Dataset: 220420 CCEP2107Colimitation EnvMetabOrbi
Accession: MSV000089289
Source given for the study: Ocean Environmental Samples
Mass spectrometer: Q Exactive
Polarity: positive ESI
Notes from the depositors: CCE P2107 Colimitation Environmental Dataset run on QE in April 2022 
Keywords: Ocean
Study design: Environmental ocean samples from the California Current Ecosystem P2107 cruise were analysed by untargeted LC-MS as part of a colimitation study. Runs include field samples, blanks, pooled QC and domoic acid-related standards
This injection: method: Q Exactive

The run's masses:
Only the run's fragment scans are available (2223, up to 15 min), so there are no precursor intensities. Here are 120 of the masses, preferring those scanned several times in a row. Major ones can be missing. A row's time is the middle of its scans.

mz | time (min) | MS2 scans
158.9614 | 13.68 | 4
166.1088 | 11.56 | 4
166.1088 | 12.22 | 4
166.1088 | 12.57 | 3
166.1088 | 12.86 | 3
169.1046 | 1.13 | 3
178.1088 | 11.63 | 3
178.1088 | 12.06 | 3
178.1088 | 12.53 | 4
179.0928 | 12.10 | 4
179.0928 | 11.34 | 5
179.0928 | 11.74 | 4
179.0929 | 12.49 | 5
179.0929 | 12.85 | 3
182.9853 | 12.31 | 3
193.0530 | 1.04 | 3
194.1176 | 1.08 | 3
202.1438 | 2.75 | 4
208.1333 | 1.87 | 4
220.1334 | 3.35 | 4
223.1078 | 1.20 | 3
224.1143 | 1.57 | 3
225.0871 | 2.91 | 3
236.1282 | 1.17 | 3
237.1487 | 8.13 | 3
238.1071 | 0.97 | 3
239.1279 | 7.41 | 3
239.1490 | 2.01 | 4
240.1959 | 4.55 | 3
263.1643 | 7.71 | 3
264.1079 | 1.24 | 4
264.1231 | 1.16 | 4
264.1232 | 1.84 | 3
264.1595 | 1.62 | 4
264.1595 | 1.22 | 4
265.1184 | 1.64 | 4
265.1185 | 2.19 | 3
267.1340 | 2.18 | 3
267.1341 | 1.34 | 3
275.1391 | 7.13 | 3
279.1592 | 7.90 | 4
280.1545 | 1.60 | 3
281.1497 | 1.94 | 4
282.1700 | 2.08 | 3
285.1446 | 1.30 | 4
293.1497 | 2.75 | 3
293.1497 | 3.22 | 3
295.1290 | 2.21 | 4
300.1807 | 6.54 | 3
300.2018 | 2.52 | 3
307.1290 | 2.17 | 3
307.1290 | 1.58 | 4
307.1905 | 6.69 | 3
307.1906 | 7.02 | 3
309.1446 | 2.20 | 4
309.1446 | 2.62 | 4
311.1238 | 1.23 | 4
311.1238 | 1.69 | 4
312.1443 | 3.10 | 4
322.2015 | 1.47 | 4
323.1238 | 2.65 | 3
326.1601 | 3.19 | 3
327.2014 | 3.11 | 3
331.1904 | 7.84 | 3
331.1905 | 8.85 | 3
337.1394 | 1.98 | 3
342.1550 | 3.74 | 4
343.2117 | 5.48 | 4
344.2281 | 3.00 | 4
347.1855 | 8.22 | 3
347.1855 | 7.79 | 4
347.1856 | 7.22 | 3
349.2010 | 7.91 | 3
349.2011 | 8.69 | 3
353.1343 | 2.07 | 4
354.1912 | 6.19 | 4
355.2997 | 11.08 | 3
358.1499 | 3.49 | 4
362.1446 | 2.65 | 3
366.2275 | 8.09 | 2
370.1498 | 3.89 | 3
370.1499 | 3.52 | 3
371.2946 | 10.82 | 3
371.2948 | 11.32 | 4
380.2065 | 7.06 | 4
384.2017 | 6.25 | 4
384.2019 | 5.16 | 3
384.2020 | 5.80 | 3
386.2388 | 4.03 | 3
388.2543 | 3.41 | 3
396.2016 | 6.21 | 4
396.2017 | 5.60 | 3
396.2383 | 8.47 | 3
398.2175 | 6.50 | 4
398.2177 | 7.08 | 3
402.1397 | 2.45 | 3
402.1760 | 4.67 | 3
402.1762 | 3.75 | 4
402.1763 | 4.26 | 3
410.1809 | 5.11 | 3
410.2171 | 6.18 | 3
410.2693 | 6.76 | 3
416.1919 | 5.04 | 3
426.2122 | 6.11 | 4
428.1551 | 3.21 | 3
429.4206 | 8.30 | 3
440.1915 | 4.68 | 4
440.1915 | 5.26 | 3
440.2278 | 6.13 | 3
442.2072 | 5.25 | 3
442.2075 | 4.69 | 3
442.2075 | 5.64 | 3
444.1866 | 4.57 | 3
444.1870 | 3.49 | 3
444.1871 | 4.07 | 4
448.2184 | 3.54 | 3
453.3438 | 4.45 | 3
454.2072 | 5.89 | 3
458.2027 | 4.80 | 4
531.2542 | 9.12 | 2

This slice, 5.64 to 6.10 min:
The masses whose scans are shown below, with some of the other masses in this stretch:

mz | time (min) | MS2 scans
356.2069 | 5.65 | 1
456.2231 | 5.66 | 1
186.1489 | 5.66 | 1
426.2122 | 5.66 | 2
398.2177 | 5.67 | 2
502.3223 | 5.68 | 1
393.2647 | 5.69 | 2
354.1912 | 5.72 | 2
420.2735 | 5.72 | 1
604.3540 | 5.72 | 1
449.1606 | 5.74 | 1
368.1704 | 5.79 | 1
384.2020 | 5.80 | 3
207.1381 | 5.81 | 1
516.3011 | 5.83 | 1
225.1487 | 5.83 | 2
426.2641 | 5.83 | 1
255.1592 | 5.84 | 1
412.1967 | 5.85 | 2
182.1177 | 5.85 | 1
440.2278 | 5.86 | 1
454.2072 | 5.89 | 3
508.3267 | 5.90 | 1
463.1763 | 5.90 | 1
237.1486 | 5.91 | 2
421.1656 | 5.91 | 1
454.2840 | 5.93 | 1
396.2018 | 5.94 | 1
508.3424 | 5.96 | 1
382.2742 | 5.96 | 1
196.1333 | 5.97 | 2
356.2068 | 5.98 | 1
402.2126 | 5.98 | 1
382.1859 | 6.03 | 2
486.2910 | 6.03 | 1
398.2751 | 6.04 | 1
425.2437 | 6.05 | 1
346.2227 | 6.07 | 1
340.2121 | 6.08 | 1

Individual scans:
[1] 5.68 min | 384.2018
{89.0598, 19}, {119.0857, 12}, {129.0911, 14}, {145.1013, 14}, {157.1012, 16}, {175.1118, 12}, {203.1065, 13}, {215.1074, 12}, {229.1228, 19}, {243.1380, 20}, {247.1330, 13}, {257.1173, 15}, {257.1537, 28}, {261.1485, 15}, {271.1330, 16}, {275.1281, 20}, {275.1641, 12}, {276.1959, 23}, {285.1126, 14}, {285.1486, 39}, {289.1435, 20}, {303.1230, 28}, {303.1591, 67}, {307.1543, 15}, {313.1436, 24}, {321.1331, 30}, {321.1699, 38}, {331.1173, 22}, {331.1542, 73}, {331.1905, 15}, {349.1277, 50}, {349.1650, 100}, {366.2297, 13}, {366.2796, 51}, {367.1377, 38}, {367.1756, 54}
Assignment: Ion formula C19H30NO7+; adduct and structure open. Confidence 1.00.
Peaks: 89.0598 C4H9O2+; 119.0857 C9H11+; 129.0911 C7H13O2+; 145.1013 C11H13+; 157.1012 C12H13+; 175.1118 C12H15O+; 203.1065 C13H15O2+; 243.1380 C16H19O2+; 247.1330 C15H19O3+; 257.1173 C16H17O3+; 257.1537 C17H21O2+; 261.1485 C16H21O3+; 271.1330 C17H19O3+; 275.1281 C16H19O4+; 275.1641 C17H23O3+; 276.1959 C17H26NO2+; 285.1126 C17H17O4+; 285.1486 C18H21O3+; 289.1435 C17H21O4+; 303.1230 C17H19O5+; 303.1591 C18H23O4+; 307.1543 C17H23O5+ loss of C2H7NO2; 313.1436 C19H21O4+; 321.1331 C17H21O6+; 321.1699 C18H25O5+ loss of CH5NO2; 331.1542 C19H23O5+ loss of 2 H2O + NH3; 349.1650 C19H25O6+ loss of H2O + NH3; 367.1756 C19H27O7+ loss of NH3

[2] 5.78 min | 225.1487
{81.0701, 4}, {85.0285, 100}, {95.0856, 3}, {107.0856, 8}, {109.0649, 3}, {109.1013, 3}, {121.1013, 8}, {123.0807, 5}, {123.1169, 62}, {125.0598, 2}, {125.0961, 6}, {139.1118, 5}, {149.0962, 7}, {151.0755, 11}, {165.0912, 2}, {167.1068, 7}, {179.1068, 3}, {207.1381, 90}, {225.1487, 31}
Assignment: Likely formula C13H20O3 ([M+H]+, ion C13H21O3+). Confidence 0.96.
Peaks: 81.0701 C6H9+; 85.0285 C4H5O2+; 107.0856 C8H11+; 121.1013 C9H13+; 123.0807 C8H11O+; 123.1169 C9H15+; 125.0961 C8H13O+; 139.1118 C9H15O+ loss of C4H6O2; 149.0962 C10H13O+ loss of C3H8O2; 151.0755 C9H11O2+ loss of C4H10O; 167.1068 C10H15O2+ loss of C3H6O; 207.1381 C13H19O2+ loss of H2O; 225.1487 C13H21O3+ (precursor)

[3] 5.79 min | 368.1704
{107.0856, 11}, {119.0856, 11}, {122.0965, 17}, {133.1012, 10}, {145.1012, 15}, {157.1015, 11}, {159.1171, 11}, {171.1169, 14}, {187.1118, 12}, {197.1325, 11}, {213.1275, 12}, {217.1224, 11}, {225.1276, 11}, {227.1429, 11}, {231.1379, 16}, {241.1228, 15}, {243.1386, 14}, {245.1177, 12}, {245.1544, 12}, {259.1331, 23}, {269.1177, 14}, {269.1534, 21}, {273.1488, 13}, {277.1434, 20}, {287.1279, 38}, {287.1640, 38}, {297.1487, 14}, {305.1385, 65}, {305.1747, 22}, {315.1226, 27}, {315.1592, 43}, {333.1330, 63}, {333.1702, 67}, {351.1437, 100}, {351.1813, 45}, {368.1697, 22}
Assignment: Likely formula C18H22O7 ([M+NH4]+, ion C18H26NO7+). Confidence 0.96.
Peaks: 107.0856 C8H11+; 119.0856 C9H11+; 133.1012 C10H13+; 145.1012 C11H13+; 157.1015 C12H13+; 159.1171 C12H15+; 171.1169 C13H15+; 187.1118 C13H15O+; 197.1325 C15H17+; 213.1275 C15H17O+; 217.1224 C14H17O2+; 225.1276 C16H17O+; 227.1429 C16H19O+; 231.1379 C15H19O2+; 241.1228 C16H17O2+; 243.1386 C16H19O2+; 245.1177 C15H17O3+; 245.1544 C16H21O2+; 259.1331 C16H19O3+; 269.1177 C17H17O3+; 273.1488 C17H21O3+ loss of CH5NO4; 277.1434 C16H21O4+ loss of C2H5NO3; 287.1279 C17H19O4+; 305.1385 C17H21O5+ loss of CH5NO2; 315.1226 C18H19O5+ loss of 2 H2O + NH3; 333.1330 C18H21O6+ loss of H2O + NH3; 351.1437 C18H23O7+ loss of NH3; 368.1697 C18H26NO7+ (precursor)

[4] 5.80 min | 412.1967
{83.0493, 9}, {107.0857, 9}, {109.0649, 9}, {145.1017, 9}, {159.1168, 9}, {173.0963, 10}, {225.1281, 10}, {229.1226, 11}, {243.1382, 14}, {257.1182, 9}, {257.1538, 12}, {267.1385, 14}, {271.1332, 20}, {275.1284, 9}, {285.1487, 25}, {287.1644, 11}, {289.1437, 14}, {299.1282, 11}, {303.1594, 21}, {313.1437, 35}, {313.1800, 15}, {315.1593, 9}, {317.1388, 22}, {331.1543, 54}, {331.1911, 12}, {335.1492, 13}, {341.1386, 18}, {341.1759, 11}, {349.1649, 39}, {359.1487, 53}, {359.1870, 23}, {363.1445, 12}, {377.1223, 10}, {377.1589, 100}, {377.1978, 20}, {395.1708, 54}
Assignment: Likely formula C20H26O8 ([M+NH4]+, ion C20H30NO8+). Confidence 0.99.
Peaks: 83.0493 C5H7O+; 107.0857 C8H11+; 109.0649 C7H9O+; 145.1017 C11H13+; 159.1168 C12H15+; 173.0963 C12H13O+; 225.1281 C16H17O+; 229.1226 C15H17O2+; 243.1382 C16H19O2+; 257.1538 C17H21O2+; 267.1385 C18H19O2+; 271.1332 C17H19O3+; 275.1284 C16H19O4+; 285.1487 C18H21O3+; 287.1644 C18H23O3+; 289.1437 C17H21O4+; 299.1282 C18H19O4+; 303.1594 C18H23O4+; 313.1437 C19H21O4+; 315.1593 C19H23O4+; 317.1388 C18H21O5+; 331.1543 C19H23O5+; 335.1492 C18H23O6+ loss of C2H7NO2; 341.1386 C20H21O5+; 349.1649 C19H25O6+ loss of CH5NO2; 359.1487 C20H23O6+ loss of 2 H2O + NH3; 363.1445 C19H23O7+; 377.1589 C20H25O7+ loss of H2O + NH3; 395.1708 C20H27O8+ loss of NH3

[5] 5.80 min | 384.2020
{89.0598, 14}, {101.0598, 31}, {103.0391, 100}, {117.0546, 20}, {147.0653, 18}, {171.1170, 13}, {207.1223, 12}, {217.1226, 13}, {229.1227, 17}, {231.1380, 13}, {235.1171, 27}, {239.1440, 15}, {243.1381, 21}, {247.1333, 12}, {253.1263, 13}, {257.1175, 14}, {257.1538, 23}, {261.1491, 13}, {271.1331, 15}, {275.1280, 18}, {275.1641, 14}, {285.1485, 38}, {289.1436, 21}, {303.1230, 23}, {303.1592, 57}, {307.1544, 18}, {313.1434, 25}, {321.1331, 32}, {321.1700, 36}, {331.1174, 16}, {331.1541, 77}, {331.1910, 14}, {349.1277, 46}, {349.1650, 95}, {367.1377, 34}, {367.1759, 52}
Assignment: Likely formula C19H26O7 ([M+NH4]+, ion C19H30NO7+). Confidence 0.99.
Peaks: 89.0598 C4H9O2+; 101.0598 C5H9O2+; 103.0391 C4H7O3+; 117.0546 C5H9O3+; 147.0653 C6H11O4+; 171.1170 C13H15+; 207.1223 C9H19O5+; 217.1226 C14H17O2+; 231.1380 C15H19O2+; 235.1171 C10H19O6+; 239.1440 C17H19O+; 243.1381 C16H19O2+; 247.1333 C15H19O3+; 257.1175 C16H17O3+; 257.1538 C17H21O2+; 261.1491 C16H21O3+; 271.1331 C17H19O3+; 275.1280 C16H19O4+; 275.1641 C17H23O3+; 285.1485 C18H21O3+; 289.1436 C17H21O4+; 303.1230 C17H19O5+; 303.1592 C18H23O4+; 307.1544 C17H23O5+ loss of C2H7NO2; 313.1434 C19H21O4+; 321.1331 C17H21O6+; 321.1700 C18H25O5+ loss of CH5NO2; 331.1541 C19H23O5+ loss of 2 H2O + NH3; 349.1650 C19H25O6+ loss of H2O + NH3; 367.1759 C19H27O7+ loss of NH3

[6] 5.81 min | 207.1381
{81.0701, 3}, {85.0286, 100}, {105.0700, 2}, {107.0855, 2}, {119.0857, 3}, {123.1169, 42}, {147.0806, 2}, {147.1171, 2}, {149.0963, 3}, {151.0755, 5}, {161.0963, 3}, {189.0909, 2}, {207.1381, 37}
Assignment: Ion formula C13H19O2+; adduct and structure open. Confidence 1.00.
Peaks: 85.0286 C4H5O2+; 123.1169 C9H15+ loss of C4H4O2; 151.0755 C9H11O2+ loss of C4H8; 207.1381 C13H19O2+ (precursor)

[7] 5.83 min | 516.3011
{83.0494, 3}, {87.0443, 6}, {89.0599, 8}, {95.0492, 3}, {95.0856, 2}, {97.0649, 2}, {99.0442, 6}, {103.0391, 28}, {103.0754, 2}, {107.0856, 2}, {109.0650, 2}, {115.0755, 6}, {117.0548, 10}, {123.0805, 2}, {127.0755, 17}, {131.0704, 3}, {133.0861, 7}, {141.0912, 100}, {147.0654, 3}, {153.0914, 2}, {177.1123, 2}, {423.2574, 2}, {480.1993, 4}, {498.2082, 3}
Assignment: Likely formula C22H42O12 ([M+NH4]+, ion C22H46NO12+). Confidence 0.92.
Peaks: 87.0443 C4H7O2+; 89.0599 C4H9O2+; 99.0442 C5H7O2+; 103.0391 C4H7O3+; 115.0755 C6H11O2+; 117.0548 C5H9O3+; 127.0755 C7H11O2+; 133.0861 C6H13O3+; 141.0912 C8H13O2+

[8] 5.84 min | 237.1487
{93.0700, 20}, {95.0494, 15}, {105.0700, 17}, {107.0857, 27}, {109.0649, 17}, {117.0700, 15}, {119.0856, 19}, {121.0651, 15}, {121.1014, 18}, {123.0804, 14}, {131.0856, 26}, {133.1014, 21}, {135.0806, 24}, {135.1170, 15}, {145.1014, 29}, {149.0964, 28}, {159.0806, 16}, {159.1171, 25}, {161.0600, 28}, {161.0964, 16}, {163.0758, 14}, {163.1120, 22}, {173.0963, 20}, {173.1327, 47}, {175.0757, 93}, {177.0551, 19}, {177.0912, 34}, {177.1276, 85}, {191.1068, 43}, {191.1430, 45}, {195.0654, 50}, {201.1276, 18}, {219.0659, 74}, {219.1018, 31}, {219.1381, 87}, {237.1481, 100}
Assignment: Ion formula C14H21O3+; adduct and structure open. Confidence 1.00.
Peaks: 93.0700 C7H9+; 95.0494 C6H7O+; 105.0700 C8H9+; 107.0857 C8H11+; 109.0649 C7H9O+; 117.0700 C9H9+; 119.0856 C9H11+; 121.0651 C8H9O+; 121.1014 C9H13+; 123.0804 C8H11O+; 131.0856 C10H11+; 133.1014 C10H13+; 135.0806 C9H11O+; 135.1170 C10H15+; 145.1014 C11H13+ loss of C3H8O3; 149.0964 C10H13O+ loss of C4H8O2; 159.0806 C11H11O+; 159.1171 C12H15+ loss of C2H6O3; 161.0964 C11H13O+ loss of C3H8O2; 163.0758 C10H11O2+ loss of C4H10O; 163.1120 C11H15O+ loss of C3H6O2; 173.0963 C12H13O+; 173.1327 C13H17+ loss of CH2O2 + H2O; 175.0757 C11H11O2+; 177.0912 C11H13O2+ loss of C3H8O; 177.1276 C12H17O+ loss of C2H4O2; 191.1068 C12H15O2+ loss of C2H6O; 191.1430 C13H19O+ loss of CH2O2; 201.1276 C14H17O+ loss of 2 H2O; 219.1381 C14H19O2+ loss of H2O; 237.1481 C14H21O3+ (precursor)

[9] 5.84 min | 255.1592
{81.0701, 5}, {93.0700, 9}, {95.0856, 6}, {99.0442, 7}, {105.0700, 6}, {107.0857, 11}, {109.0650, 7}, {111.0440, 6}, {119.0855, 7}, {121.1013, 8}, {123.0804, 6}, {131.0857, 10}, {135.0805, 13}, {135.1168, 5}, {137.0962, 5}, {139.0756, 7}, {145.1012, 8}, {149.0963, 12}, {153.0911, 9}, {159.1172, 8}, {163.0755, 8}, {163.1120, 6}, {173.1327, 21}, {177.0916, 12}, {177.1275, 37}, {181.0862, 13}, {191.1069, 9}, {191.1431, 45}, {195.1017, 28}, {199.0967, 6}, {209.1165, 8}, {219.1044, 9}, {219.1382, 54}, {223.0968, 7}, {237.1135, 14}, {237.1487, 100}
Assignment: Ion formula C14H23O4+; adduct and structure open. Confidence 1.00.
Peaks: 81.0701 C6H9+; 93.0700 C7H9+; 95.0856 C7H11+; 99.0442 C5H7O2+; 105.0700 C8H9+; 107.0857 C8H11+; 109.0650 C7H9O+; 111.0440 C6H7O2+; 119.0855 C9H11+; 121.1013 C9H13+; 123.0804 C8H11O+; 131.0857 C10H11+; 135.0805 C9H11O+; 135.1168 C10H15+; 137.0962 C9H13O+; 139.0756 C8H11O2+; 145.1012 C11H13+; 149.0963 C10H13O+; 153.0911 C9H13O2+; 159.1172 C12H15+; 163.1120 C11H15O+ loss of C3H8O3; 173.1327 C13H17+; 177.0916 C11H13O2+; 177.1275 C12H17O+ loss of C2H6O3; 181.0862 C10H13O3+ loss of C4H10O; 191.1069 C12H15O2+; 191.1431 C13H19O+ loss of CH2O2 + H2O; 195.1017 C11H15O3+ loss of C3H8O; 199.0967 C10H15O4+ loss of C4H8; 209.1165 C12H17O3+ loss of C2H6O; 219.1382 C14H19O2+ loss of 2 H2O; 237.1487 C14H21O3+ loss of H2O

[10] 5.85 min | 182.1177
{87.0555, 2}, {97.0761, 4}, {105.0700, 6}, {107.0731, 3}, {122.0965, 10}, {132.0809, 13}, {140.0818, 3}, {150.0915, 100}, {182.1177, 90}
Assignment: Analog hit: 5-acetyl-2,6-dimethyl-2,3-dihydro-1H-pyridin-4-one | CC(=O)C1=C(C)NC(C)CC1=O | [M+H]+ | delta +14.0157 | +CH2. Likely C10H15NO2, observed as [M+H]+. The formula is firmer than the structure.
Peaks: 105.0700 C8H9+ loss of C2H7NO2; 122.0965 C8H12N+ loss of C2H4O2; 132.0809 C9H10N+; 150.0915 C9H12NO+ loss of CH4O; 182.1177 C10H16NO2+ (precursor)

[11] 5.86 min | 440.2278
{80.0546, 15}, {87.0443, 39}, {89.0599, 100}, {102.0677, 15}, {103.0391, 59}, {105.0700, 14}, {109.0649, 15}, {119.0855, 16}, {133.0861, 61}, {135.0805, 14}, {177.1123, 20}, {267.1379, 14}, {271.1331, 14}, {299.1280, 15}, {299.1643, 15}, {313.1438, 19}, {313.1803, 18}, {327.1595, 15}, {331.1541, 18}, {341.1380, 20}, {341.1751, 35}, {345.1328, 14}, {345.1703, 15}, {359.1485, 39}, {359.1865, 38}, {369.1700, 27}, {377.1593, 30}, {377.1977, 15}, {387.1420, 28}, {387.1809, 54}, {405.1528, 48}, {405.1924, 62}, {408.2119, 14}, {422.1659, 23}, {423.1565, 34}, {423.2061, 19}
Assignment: Likely formula C22H30O8 ([M+NH4]+, ion C22H34NO8+). Confidence 0.94.
Peaks: 87.0443 C4H7O2+; 89.0599 C4H9O2+; 103.0391 C4H7O3+; 105.0700 C8H9+; 109.0649 C7H9O+; 119.0855 C9H11+; 133.0861 C6H13O3+; 135.0805 C9H11O+; 177.1123 C8H17O4+; 299.1643 C19H23O3+; 313.1438 C19H21O4+; 313.1803 C20H25O3+; 327.1595 C20H23O4+; 331.1541 C19H23O5+; 341.1380 C20H21O5+; 341.1751 C21H25O4+; 345.1328 C19H21O6+; 345.1703 C20H25O5+; 359.1485 C20H23O6+; 359.1865 C21H27O5+; 369.1700 C22H25O5+; 377.1593 C20H25O7+; 387.1809 C22H27O6+ loss of 2 H2O + NH3

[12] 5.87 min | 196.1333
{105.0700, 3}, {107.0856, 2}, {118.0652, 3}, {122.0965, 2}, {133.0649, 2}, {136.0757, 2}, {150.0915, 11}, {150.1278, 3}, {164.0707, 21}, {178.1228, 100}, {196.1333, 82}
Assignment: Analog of Dimetofrine (CNCC(O)c1cc(OC)c(O)c(OC)c1); mass difference -31.9898, -O2. Ion C11H18NO2+, neutral C11H17NO2. Suggests two oxygens fewer. The formula is firmer than the structure.
Peaks: 105.0700 C8H9+ loss of C3H9NO2; 118.0652 C8H8N+; 136.0757 C8H10NO+ loss of C3H8O; 150.0915 C9H12NO+ loss of C2H6O; 178.1228 C11H16NO+ loss of H2O; 196.1333 C11H18NO2+ (precursor)

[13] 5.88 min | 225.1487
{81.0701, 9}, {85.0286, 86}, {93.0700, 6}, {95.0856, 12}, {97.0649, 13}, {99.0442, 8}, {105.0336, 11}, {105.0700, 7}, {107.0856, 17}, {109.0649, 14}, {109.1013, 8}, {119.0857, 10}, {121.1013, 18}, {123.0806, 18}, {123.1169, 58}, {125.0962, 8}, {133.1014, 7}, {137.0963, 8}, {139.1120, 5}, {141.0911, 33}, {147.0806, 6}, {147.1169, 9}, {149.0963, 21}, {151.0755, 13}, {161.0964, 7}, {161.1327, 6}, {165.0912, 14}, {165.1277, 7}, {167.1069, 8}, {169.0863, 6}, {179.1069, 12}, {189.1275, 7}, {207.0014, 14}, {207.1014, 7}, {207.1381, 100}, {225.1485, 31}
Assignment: Ion formula C13H21O3+; adduct and structure open. Confidence 1.00.
Peaks: 81.0701 C6H9+; 85.0286 C4H5O2+; 93.0700 C7H9+; 95.0856 C7H11+; 97.0649 C6H9O+; 99.0442 C5H7O2+; 105.0336 C7H5O+; 105.0700 C8H9+; 107.0856 C8H11+; 109.0649 C7H9O+; 109.1013 C8H13+; 119.0857 C9H11+; 121.1013 C9H13+; 123.0806 C8H11O+; 123.1169 C9H15+; 125.0962 C8H13O+; 133.1014 C10H13+ loss of C3H8O3; 137.0963 C9H13O+ loss of C4H8O2; 139.1120 C9H15O+ loss of C4H6O2; 141.0911 C8H13O2+ loss of C5H8O; 147.0806 C10H11O+; 147.1169 C11H15+ loss of C2H6O3; 149.0963 C10H13O+ loss of C3H8O2; 151.0755 C9H11O2+ loss of C4H10O; 161.0964 C11H13O+; 161.1327 C12H17+ loss of CH2O2 + H2O; 165.0912 C10H13O2+ loss of C3H8O; 165.1277 C11H17O+ loss of C2H4O2; 167.1069 C10H15O2+ loss of C3H6O; 169.0863 C9H13O3+ loss of C4H8; 179.1069 C11H15O2+ loss of C2H6O; 189.1275 C13H17O+ loss of 2 H2O; 207.1381 C13H19O2+ loss of H2O; 225.1485 C13H21O3+ (precursor)

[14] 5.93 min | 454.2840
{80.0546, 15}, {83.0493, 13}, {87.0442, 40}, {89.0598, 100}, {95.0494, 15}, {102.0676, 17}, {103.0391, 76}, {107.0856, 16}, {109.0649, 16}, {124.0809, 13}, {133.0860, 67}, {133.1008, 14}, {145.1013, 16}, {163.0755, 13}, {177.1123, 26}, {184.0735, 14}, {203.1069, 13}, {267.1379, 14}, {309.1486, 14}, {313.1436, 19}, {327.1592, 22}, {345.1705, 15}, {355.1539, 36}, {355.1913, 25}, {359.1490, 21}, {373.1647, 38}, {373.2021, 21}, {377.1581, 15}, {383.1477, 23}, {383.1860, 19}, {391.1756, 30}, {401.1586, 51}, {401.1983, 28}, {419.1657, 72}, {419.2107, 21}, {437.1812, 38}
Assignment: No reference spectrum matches. No formula scored well. Fragments with one fitting formula: 145.1013 C11H13+, 133.0860 C6H13O3+, 109.0649 C7H9O+, 107.0856 C8H11+, 103.0391 C4H7O3+, 95.0494 C6H7O+, 89.0598 C4H9O2+, 87.0442 C4H7O2+, 83.0493 C5H7O+.

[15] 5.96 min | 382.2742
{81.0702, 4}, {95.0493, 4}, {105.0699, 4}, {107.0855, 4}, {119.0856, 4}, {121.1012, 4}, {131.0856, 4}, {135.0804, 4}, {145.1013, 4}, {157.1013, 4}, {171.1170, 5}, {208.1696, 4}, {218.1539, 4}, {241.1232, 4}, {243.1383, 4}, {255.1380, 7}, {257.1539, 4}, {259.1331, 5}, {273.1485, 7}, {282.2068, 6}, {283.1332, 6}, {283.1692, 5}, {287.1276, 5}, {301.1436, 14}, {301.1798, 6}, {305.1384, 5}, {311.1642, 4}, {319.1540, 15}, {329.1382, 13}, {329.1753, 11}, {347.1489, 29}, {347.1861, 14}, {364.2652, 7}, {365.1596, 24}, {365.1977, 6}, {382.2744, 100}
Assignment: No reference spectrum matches. No formula scored well. Fragments with one fitting formula: 171.1170 C13H15+, 157.1013 C12H13+, 145.1013 C11H13+, 135.0804 C9H11O+, 131.0856 C10H11+, 121.1012 C9H13+, 119.0856 C9H11+, 107.0855 C8H11+, 105.0699 C8H9+, 95.0493 C6H7O+, 81.0702 C6H9+.

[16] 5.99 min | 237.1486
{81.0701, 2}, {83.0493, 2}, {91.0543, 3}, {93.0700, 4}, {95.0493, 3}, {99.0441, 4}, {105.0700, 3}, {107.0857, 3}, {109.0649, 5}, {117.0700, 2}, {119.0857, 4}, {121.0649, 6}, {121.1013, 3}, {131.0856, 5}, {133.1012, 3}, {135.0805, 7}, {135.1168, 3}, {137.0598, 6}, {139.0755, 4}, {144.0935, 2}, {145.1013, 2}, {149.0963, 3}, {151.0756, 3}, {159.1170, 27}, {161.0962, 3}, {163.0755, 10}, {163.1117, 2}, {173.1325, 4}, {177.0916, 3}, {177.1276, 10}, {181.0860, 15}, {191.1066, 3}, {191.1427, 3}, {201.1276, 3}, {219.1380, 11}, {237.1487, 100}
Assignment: Likely formula C14H20O3 ([M+H]+, ion C14H21O3+). Confidence 0.90.
Peaks: 81.0701 C6H9+; 83.0493 C5H7O+; 91.0543 C7H7+; 93.0700 C7H9+; 95.0493 C6H7O+; 99.0441 C5H7O2+; 105.0700 C8H9+; 107.0857 C8H11+; 109.0649 C7H9O+; 117.0700 C9H9+; 119.0857 C9H11+; 121.0649 C8H9O+; 121.1013 C9H13+; 131.0856 C10H11+; 133.1012 C10H13+; 135.0805 C9H11O+; 135.1168 C10H15+; 137.0598 C8H9O2+; 139.0755 C8H11O2+ loss of C6H10O; 145.1013 C11H13+ loss of C3H8O3; 149.0963 C10H13O+ loss of C4H8O2; 151.0756 C9H11O2+ loss of C5H10O; 159.1170 C12H15+ loss of C2H6O3; 161.0962 C11H13O+ loss of C3H8O2; 163.0755 C10H11O2+ loss of C4H10O; 163.1117 C11H15O+ loss of C3H6O2; 173.1325 C13H17+ loss of CH2O2 + H2O; 177.0916 C11H13O2+ loss of C3H8O; 177.1276 C12H17O+ loss of C2H4O2; 181.0860 C10H13O3+ loss of C4H8; 191.1066 C12H15O2+ loss of C2H6O; 191.1427 C13H19O+ loss of CH2O2; 201.1276 C14H17O+ loss of 2 H2O; 219.1380 C14H19O2+ loss of H2O; 237.1487 C14H21O3+ (precursor)

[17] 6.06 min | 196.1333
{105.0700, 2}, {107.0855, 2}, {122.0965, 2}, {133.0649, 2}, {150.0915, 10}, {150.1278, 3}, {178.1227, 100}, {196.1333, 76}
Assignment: Ion formula C11H18NO2+; adduct and structure open. Confidence 1.00.
Peaks: 150.0915 C9H12NO+ loss of C2H6O; 178.1227 C11H16NO+ loss of H2O; 196.1333 C11H18NO2+ (precursor)

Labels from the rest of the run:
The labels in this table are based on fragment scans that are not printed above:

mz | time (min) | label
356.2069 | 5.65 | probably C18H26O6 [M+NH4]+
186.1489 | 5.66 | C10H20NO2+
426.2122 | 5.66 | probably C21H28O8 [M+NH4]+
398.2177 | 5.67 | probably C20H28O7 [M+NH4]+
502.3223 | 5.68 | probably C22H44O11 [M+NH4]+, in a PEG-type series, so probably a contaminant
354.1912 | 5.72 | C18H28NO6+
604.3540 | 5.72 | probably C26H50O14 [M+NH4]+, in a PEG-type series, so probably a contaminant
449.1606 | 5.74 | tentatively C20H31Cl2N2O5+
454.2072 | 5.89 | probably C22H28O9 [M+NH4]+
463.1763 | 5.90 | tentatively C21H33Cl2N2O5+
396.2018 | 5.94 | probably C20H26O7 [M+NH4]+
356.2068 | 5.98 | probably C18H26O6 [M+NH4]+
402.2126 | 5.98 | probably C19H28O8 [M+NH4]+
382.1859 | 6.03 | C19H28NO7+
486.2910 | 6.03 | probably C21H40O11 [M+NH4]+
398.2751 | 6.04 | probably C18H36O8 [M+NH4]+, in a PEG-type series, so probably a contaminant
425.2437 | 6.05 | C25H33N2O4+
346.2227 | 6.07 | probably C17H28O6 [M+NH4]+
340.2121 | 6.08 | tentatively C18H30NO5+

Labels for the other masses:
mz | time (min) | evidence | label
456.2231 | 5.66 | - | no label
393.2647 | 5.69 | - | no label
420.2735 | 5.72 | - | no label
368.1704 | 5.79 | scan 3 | probably C18H22O7 [M+NH4]+
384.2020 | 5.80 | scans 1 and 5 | probably C19H26O7 [M+NH4]+
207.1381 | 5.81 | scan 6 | C13H19O2+
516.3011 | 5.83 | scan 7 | probably C22H42O12 [M+NH4]+, in a PEG-type series, so probably a contaminant
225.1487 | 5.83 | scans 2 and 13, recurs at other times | probably C13H20O3 [M+H]+ (perhaps background, or a peak's tail)
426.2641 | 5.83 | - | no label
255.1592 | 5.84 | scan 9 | C14H23O4+
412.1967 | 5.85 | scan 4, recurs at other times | probably C20H26O8 [M+NH4]+ (perhaps background, or a peak's tail)
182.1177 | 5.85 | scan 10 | probably C10H15NO2 [M+H]+
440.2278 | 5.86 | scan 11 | probably C22H30O8 [M+NH4]+
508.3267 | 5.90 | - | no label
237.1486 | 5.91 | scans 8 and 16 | probably C14H20O3 [M+H]+
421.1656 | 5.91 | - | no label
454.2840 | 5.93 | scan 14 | no label
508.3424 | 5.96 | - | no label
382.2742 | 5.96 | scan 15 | no label
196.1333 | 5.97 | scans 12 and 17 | C11H18NO2+